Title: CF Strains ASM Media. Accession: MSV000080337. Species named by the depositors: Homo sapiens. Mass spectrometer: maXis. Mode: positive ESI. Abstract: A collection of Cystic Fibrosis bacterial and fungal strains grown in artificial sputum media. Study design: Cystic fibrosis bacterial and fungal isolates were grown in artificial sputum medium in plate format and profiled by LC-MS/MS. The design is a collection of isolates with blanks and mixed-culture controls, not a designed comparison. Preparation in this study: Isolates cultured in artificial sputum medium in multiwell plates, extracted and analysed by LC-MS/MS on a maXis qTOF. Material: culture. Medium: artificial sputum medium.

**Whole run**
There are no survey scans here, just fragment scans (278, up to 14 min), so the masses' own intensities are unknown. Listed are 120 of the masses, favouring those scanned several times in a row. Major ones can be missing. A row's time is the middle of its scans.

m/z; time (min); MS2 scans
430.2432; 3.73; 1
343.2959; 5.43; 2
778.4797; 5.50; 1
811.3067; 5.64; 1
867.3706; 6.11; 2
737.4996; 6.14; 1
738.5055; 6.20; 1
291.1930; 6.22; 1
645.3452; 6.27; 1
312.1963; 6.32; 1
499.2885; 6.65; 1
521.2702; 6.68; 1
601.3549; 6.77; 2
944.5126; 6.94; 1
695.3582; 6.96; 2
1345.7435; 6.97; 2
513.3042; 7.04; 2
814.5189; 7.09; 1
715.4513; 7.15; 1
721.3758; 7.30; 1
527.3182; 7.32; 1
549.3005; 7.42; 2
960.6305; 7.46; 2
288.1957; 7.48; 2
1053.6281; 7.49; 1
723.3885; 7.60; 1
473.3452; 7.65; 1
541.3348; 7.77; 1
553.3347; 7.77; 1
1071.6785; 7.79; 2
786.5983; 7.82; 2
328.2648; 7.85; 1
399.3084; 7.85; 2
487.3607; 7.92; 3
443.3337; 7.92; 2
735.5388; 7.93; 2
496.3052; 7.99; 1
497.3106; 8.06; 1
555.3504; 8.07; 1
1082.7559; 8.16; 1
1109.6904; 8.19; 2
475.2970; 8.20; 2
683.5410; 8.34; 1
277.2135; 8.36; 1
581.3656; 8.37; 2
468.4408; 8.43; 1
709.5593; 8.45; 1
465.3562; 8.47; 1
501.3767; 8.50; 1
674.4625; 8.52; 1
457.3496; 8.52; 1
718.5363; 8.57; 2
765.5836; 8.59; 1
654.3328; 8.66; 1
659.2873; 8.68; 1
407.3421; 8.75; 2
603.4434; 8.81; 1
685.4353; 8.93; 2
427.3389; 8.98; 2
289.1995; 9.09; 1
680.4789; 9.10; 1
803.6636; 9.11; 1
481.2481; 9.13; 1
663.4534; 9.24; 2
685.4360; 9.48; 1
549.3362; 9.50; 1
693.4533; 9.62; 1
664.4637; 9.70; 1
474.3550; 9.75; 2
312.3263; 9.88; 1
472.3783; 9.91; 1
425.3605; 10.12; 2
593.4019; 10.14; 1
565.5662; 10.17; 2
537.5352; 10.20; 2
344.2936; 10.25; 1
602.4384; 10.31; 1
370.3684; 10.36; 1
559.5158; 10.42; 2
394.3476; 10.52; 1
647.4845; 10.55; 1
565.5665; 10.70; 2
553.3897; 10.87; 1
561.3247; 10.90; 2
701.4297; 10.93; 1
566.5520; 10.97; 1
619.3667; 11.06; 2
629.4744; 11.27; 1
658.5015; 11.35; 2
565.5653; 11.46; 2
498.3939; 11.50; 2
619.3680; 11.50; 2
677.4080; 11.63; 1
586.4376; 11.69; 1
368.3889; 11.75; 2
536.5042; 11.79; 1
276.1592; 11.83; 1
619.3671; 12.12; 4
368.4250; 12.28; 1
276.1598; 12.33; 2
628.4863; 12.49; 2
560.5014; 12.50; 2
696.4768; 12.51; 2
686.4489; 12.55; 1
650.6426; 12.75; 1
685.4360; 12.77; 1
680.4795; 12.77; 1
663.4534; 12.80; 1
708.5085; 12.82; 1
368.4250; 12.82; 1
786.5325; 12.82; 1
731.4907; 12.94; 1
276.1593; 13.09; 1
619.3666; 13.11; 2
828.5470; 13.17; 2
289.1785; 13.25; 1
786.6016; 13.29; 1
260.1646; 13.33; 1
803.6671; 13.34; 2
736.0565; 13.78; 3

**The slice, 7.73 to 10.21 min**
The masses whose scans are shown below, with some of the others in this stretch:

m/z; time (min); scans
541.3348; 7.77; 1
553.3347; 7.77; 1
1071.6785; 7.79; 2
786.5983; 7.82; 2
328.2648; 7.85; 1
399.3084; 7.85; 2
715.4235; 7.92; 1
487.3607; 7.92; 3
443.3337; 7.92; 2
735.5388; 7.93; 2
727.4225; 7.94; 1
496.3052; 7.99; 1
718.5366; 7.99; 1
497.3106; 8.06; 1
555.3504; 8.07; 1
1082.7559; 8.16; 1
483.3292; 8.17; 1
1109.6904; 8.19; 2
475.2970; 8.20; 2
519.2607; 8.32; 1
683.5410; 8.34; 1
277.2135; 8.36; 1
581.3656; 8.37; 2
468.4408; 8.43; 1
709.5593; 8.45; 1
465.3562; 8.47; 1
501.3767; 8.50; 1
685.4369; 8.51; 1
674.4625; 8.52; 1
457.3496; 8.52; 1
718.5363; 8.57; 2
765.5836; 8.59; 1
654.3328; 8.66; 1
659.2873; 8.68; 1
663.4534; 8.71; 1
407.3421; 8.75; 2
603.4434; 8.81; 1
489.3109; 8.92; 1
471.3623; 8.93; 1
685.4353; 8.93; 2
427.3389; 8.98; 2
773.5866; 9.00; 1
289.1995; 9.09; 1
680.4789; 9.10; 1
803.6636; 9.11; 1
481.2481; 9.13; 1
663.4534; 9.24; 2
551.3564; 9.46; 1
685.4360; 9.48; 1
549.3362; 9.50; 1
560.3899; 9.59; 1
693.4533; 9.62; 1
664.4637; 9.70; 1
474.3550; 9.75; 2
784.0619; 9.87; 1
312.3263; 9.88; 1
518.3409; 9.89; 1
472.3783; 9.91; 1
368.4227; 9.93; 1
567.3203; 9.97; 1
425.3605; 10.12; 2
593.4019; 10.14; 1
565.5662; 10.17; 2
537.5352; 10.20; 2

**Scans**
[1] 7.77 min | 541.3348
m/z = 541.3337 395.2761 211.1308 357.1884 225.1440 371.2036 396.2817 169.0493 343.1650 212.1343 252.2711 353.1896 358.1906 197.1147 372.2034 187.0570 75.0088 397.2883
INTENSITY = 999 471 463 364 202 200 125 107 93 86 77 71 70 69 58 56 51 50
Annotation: Tentative composition C27H50NaO9+. (p = 0.81).
Chance of each structure for C27H50O9 [M+Na]+: CCCCCCCC(COC1OC(C)C(O)C(O)C1O)CC(=O)OC(CCCCCCC)CC(=O)O, p=14%; CCCCCCCC(CC(=O)OC(CCCCCCC)CC(=O)O)OCC1OC(C)C(O)C(O)C1O, p=14%; CCCCCCCC(CC(=O)O)OC(=O)CC(CCCCCCC)OC1CC(OC)C(O)C(O)C1O, p=4%; CCCCCCCCC(CC(=O)OC(CCCCCCC)CC(=O)O)OC1OC(C)C(O)C(O)C1O, p=3%; other, p=65%
Assigned peaks: 541.3337 C27H50NaO9+ (precursor); 395.2761 C21H40NaO5+; 211.1308 C10H20NaO3+; 197.1147 C9H18NaO3+; 187.0570 C6H12NaO5+; 169.0493 C8H9O4+; 75.0088 C2H3O3+

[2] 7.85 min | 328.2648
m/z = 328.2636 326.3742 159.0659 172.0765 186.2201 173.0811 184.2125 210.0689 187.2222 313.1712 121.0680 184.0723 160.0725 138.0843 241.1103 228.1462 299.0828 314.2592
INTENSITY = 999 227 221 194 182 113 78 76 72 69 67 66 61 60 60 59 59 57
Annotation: Ion formula C22H34NO+; adduct and structure open. A better scan would help confirm this.

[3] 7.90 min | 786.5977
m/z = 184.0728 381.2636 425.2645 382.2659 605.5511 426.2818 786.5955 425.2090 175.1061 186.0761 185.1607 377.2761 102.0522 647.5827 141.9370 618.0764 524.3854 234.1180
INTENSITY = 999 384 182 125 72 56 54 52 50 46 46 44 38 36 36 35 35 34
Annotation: Tentative composition C44H85NO8P+. (p = 0.90). Likely class: Glycerophospholipids.
Assigned peaks: 786.5955 C44H85NO8P+ (precursor); 605.5511 C39H73O4+; 425.2645 C20H42O7P+; 381.2636 C22H37O5+; 184.0728 C5H15NO4P+

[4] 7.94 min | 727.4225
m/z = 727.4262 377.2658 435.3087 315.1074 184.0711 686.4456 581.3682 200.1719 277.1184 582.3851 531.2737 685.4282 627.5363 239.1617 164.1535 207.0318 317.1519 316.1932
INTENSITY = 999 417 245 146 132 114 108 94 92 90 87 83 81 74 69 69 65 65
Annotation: Precursor loses C6H10O4 to 581.3682. Formula: undetermined. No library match.

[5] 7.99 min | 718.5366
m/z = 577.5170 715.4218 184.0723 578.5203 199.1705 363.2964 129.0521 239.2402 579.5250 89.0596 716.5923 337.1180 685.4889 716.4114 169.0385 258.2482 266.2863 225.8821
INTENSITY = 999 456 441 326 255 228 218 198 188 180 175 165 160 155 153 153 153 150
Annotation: Tentative composition C39H77NO8P+.

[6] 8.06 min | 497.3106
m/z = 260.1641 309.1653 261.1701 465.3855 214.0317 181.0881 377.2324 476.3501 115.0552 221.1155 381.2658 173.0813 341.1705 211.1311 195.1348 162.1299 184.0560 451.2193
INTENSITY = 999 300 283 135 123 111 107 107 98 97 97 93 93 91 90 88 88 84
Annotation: Small ions: 115.0552 C9H7+. Formula: undetermined. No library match.

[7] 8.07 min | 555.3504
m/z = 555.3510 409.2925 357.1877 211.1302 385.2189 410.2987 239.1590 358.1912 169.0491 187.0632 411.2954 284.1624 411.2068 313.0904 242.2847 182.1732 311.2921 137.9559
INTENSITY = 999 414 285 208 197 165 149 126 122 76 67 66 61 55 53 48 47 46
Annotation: Tentatively CCCCCCCCCC(CC(=O)O)OC(=O)CC(CCCCCCC)OC1OC(C)C(O)C(O)C1O or a related isomer (C28H52O9, [M+Na]+). (p = 0.51). Likely class: Fatty Acyls.
Chance of each structure for C28H52O9 [M+Na]+: CCCCCCCCCC(CC(=O)O)OC(=O)CC(CCCCCCC)OC1OC(C)C(O)C(O)C1O, p=40%; CCCCCCCCCC(CC(=O)OC(CCCCCCC)CC(=O)O)OC1OC(C)C(O)C(O)C1O, p=15%; other, p=45%
Assigned peaks: 555.3510 C28H52NaO9+ (precursor); 409.2925 C22H42NaO5+; 357.1877 C16H30NaO7+; 313.0904 C12H18NaO8+; 311.2921 C20H39O2+; 211.1302 C10H20NaO3+; 169.0491 C8H9O4+

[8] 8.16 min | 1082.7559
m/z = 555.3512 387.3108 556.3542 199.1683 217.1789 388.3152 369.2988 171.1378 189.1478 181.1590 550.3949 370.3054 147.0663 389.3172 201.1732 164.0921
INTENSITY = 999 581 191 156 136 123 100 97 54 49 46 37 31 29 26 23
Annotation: Tentative composition C56H108NO18+. Another ion of the same compound would help confirm this. Some main peaks are unassigned, so the spectrum may be mixed.

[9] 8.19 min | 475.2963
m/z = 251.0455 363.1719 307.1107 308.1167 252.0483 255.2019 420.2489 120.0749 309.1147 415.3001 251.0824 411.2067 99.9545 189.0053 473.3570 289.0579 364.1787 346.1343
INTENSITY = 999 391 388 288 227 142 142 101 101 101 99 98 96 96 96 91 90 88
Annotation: Likely formula C28H43O4P ([M+H]+, ion C28H44O4P+). (p = 0.72). Likely class: Organic phosphoric acids and derivatives.
Chance of each structure for C28H43O4P [M+H]+: CC(C)(C)CC(C)(C)c1ccc(OP(=O)(O)Oc2ccc(C(C)(C)CC(C)(C)C)cc2)cc1, p=35%; bis(4-tert-butylphenyl) 2-ethylhexyl phosphate, CCCCC(CC)COP(=O)(Oc1ccc(C(C)(C)C)cc1)Oc1ccc(C(C)(C)C)cc1, p=16%; bis(2,4-ditert-butylphenyl) hydrogen phosphate, CC(C)(C)c1ccc(OP(=O)(O)Oc2ccc(C(C)(C)C)cc2C(C)(C)C)c(C(C)(C)C)c1, p=6%; bis(4-octylphenyl) hydrogen phosphate, CCCCCCCCc1ccc(OP(=O)(O)Oc2ccc(CCCCCCCC)cc2)cc1, p=5%; bis[4-(2-methylheptan-2-yl)phenyl] hydrogen phosphate, CCCCCC(C)(C)c1ccc(OP(=O)(O)Oc2ccc(C(C)(C)CCCCC)cc2)cc1, p=3%; other, p=35%
Assigned peaks: 363.1719 C20H28O4P+; 307.1107 C16H20O4P+; 251.0824 C13H16O3P+; 251.0455 C12H12O4P+

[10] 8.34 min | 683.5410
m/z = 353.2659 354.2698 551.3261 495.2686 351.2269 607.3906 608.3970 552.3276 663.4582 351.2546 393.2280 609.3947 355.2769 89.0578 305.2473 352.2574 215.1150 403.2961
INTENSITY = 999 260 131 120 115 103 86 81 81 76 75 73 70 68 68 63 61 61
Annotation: Ion formula C38H76NaO8+; adduct and structure open. A better scan would help confirm this. (p = 0.90).
Assigned peaks: 351.2546 C21H35O4+

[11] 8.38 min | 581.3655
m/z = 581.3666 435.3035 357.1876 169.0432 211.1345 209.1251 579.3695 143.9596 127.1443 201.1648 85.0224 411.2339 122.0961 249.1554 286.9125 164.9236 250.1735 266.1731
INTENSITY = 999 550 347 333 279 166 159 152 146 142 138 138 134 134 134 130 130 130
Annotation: Formula: undetermined. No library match.

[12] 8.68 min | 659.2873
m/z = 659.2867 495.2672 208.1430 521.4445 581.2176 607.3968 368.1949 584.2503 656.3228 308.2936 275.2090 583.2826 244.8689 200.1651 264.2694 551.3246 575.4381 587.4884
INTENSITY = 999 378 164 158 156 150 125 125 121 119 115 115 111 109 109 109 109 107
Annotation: Formula: undetermined. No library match.

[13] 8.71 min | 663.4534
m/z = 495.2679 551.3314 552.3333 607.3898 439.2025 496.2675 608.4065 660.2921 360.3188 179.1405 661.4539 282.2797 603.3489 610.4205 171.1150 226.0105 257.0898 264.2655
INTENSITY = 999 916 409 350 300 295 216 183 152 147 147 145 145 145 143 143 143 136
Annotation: [M+H]+ of C42H63O4P; probably Tris(2,4-di-tert-butylphenyl)phosphate, CC(C)(C)c1ccc(OP(=O)(Oc2ccc(C(C)(C)C)cc2C(C)(C)C)Oc2ccc(C(C)(C)C)cc2C(C)(C)C)c(C(C)(C)C)c1 or a near isomer.

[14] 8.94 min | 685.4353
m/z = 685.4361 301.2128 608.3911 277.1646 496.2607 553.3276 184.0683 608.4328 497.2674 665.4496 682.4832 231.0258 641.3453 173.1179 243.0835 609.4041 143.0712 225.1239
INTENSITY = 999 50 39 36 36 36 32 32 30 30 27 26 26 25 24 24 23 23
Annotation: Ion formula C42H63NaO4P+; adduct and structure open. Another ion of the same compound would help confirm this.

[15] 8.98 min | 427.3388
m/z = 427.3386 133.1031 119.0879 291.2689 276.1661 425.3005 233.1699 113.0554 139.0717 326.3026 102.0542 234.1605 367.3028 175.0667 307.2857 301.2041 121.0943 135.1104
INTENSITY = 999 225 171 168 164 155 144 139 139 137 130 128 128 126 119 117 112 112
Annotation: Small ions: 102.0542 C4H8NO2+. Formula: undetermined. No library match.

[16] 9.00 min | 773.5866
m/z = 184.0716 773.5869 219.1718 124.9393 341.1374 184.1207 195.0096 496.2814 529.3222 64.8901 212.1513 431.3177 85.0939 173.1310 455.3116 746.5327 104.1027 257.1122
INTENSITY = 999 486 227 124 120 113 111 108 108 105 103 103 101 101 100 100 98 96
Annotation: Tentative composition C42H82N2O8P+. A better scan would help confirm this. (p = 0.50).
Assigned peaks: 773.5869 C42H82N2O8P+ (precursor); 257.1122 C11H17N2O5+; 219.1718 C10H23N2O3+

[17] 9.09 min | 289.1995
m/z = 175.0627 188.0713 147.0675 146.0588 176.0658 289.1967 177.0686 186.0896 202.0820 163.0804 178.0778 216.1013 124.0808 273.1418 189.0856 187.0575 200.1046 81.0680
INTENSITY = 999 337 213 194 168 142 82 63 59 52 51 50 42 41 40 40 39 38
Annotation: Tentative composition C18H26NO2+. The selected precursor is its M+1 isotope peak. (p = 0.84)

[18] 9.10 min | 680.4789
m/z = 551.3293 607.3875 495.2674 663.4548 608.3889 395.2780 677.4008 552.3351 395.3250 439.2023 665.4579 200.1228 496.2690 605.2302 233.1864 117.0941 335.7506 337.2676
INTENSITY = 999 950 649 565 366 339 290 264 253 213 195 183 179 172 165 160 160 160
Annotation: Tentative composition C42H67NO4P+.

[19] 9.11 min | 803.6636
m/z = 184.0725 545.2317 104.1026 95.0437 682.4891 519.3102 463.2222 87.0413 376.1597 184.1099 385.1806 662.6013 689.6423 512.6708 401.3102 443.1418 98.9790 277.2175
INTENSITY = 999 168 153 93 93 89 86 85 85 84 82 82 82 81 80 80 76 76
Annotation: A weak lead: SM 40:1;O3, C45H91N2O7P, [M+H]+. (p = 0.67).
Assigned peaks: 277.2175 C18H29O2+; 184.1099 C6H19NO3P+; 184.0725 C5H15NO4P+

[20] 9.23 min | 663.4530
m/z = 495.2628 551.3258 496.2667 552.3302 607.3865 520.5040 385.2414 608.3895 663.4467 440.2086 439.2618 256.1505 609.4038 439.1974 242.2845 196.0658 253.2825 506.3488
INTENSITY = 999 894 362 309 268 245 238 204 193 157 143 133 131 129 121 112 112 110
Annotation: Tentatively Tris(2,4-di-tert-butylphenyl)phosphate, CC(C)(C)c1ccc(OP(=O)(Oc2ccc(C(C)(C)C)cc2C(C)(C)C)Oc2ccc(C(C)(C)C)cc2C(C)(C)C)c(C(C)(C)C)c1 or a related isomer (C42H63O4P, [M+H]+). (p = 0.58). Likely class: Organic phosphoric acids and derivatives.
Chance of each structure for C42H63O4P [M+H]+: Tris(2,4-di-tert-butylphenyl)phosphate, CC(C)(C)c1ccc(OP(=O)(Oc2ccc(C(C)(C)C)cc2C(C)(C)C)Oc2ccc(C(C)(C)C)cc2C(C)(C)C)c(C(C)(C)C)c1, p=43%; tris(2,6-ditert-butylphenyl) phosphate, CC(C)(C)c1cccc(C(C)(C)C)c1OP(=O)(Oc1c(C(C)(C)C)cccc1C(C)(C)C)Oc1c(C(C)(C)C)cccc1C(C)(C)C, p=7%; tris(2,5-ditert-butylphenyl) phosphate, CC(C)(C)c1ccc(C(C)(C)C)c(OP(=O)(Oc2cc(C(C)(C)C)ccc2C(C)(C)C)Oc2cc(C(C)(C)C)ccc2C(C)(C)C)c1, p=4%; other, p=46%
Assigned peaks: 663.4467 C42H64O4P+ (precursor); 609.4038 C38H58O4P+ loss of C4H6; 607.3865 C38H56O4P+ loss of C4H8; 551.3258 C34H48O4P+; 495.2628 C30H40O4P+

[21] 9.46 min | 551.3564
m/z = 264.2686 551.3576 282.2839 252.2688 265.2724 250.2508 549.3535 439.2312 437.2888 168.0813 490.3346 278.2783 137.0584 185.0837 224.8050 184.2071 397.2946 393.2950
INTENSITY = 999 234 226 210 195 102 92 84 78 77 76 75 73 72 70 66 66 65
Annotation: Tentative composition C29H52NaO8+. A better scan would help confirm this. Some main peaks are unassigned, so the spectrum may be mixed.

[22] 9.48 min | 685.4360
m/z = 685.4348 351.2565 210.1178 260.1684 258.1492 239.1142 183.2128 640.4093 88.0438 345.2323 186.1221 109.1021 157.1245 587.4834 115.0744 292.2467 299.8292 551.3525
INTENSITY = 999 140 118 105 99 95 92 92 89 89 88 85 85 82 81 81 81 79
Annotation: Ion formula C42H63NaO4P+; adduct and structure open. Another ion of the same compound would help confirm this.

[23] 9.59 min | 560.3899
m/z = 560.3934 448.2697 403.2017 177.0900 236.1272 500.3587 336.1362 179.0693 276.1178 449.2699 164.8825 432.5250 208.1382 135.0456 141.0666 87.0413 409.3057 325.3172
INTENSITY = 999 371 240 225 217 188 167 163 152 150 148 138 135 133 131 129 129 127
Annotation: Tentative composition C31H55NNaO6+. A better scan would help confirm this.

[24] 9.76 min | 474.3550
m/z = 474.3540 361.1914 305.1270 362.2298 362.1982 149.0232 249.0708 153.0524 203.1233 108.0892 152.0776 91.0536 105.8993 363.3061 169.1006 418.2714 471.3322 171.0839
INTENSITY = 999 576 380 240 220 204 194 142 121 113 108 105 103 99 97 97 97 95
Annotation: Tentative composition C29H48NO4+. A better scan would help confirm this.

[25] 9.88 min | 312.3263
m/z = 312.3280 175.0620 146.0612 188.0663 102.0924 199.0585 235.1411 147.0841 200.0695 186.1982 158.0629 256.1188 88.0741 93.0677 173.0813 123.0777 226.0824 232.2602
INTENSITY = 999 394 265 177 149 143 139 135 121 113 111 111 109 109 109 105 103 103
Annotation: Tentative composition C20H42NO+. Some main peaks are unassigned, so the spectrum may be mixed.

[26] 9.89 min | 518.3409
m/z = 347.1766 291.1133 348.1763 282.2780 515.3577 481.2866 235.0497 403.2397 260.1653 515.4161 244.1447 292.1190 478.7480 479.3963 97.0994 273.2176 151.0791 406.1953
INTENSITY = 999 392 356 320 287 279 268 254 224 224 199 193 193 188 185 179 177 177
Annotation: Tentative composition C30H49NO4P+. A better scan would help confirm this.

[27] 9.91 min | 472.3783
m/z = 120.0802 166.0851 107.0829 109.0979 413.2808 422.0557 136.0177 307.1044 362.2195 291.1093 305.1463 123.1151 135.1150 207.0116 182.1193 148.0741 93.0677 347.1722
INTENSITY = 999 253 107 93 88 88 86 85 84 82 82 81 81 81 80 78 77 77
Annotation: Tentative composition C30H50NO3+. (p = 0.60).
Assigned peaks: 166.0851 C9H12NO2+; 120.0802 C8H10N+

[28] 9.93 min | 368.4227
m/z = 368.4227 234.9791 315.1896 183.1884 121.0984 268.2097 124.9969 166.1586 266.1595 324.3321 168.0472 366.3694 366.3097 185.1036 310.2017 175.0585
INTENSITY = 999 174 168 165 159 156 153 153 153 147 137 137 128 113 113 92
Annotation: Tentative composition C25H54N+. A better scan would help confirm this. Some main peaks are unassigned, so the spectrum may be mixed.

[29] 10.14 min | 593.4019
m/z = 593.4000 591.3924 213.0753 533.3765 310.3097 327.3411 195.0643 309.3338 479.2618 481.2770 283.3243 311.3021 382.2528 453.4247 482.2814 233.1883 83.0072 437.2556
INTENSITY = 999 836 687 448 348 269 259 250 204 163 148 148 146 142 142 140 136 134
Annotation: Ion formula C32H58NaO8+; adduct and structure open. A better scan would help confirm this.

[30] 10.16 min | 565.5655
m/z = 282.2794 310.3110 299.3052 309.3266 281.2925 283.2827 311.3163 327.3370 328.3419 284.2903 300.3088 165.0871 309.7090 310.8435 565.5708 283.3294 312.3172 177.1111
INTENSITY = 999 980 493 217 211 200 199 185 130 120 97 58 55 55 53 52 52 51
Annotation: [M+H]+ of C36H72N2O2; probably N-[2-(hexadecanoylamino)ethyl]octadecanamide, CCCCCCCCCCCCCCCCCC(=O)NCCNC(=O)CCCCCCCCCCCCCCC or a near isomer. (p = 0.70).
Assigned peaks: 565.5708 C36H73N2O2+ (precursor); 327.3370 C20H43N2O+; 310.3110 C20H40NO+; 309.3266 C20H41N2+; 299.3052 C18H39N2O+; 282.2794 C18H36NO+

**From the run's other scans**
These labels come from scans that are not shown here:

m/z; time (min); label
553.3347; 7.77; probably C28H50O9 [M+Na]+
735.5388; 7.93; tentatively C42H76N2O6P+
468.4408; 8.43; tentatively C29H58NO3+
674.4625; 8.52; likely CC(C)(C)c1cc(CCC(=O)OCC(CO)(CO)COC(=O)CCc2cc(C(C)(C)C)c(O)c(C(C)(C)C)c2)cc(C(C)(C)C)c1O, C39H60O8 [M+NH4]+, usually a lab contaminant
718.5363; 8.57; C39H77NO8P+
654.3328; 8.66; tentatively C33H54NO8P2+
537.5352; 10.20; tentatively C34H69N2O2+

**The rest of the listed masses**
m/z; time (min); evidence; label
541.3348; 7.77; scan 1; tentatively C27H50NaO9+
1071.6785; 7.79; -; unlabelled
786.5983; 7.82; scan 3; tentatively C44H85NO8P+
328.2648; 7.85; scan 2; probably C22H34NO+
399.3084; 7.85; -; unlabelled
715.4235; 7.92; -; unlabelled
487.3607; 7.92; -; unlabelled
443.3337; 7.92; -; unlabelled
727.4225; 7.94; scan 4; unlabelled
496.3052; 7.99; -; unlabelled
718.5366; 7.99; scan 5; tentatively C39H77NO8P+
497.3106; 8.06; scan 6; unlabelled
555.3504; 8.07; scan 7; tentatively CCCCCCCCCC(CC(=O)O)OC(=O)CC(CCCCCCC)OC1OC(C)C(O)C(O)C1O or an isomer, C28H52O9 [M+Na]+
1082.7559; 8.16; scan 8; tentatively C56H108NO18+ (the spectrum may be mixed)
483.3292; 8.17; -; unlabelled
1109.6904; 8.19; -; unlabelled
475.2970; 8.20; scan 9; probably C28H43O4P [M+H]+
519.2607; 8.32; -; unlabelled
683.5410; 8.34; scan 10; probably C38H76NaO8+
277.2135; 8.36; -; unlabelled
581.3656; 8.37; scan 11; unlabelled
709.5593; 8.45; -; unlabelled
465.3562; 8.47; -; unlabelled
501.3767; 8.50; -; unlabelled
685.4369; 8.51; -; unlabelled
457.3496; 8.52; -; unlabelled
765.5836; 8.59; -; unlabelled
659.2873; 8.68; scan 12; unlabelled
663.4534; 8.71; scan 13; likely Tris(2,4-di-tert-butylphenyl)phosphate or an isomer, C42H63O4P [M+H]+, usually a lab contaminant
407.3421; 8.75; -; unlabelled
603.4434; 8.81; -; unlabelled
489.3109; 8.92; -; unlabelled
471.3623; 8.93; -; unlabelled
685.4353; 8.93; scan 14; probably C42H63NaO4P+
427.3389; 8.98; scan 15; unlabelled
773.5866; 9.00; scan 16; tentatively C42H82N2O8P+
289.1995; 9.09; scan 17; perhaps an isotope peak of C18H26NO2+
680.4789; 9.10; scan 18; tentatively C42H67NO4P+
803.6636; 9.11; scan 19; tentatively SM 40:1;O3, C45H91N2O7P [M+H]+
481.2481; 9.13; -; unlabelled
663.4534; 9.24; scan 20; tentatively Tris(2,4-di-tert-butylphenyl)phosphate or an isomer, C42H63O4P [M+H]+, usually a lab contaminant
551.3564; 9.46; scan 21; tentatively C29H52NaO8+ (the spectrum may be mixed)
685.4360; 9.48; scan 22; probably C42H63NaO4P+
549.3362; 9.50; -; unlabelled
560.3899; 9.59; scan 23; tentatively C31H55NNaO6+
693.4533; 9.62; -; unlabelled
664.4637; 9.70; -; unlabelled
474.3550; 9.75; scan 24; tentatively C29H48NO4+
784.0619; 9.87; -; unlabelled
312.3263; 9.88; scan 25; tentatively C20H42NO+ (the spectrum may be mixed)
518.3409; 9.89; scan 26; tentatively C30H49NO4P+
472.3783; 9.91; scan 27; tentatively C30H50NO3+
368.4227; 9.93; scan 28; tentatively C25H54N+ (the spectrum may be mixed)
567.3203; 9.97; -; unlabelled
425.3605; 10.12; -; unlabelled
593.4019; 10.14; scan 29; probably C32H58NaO8+
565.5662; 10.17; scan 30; likely N-[2-(hexadecanoylamino)ethyl]octadecanamide or an isomer, C36H72N2O2 [M+H]+, usually a lab contaminant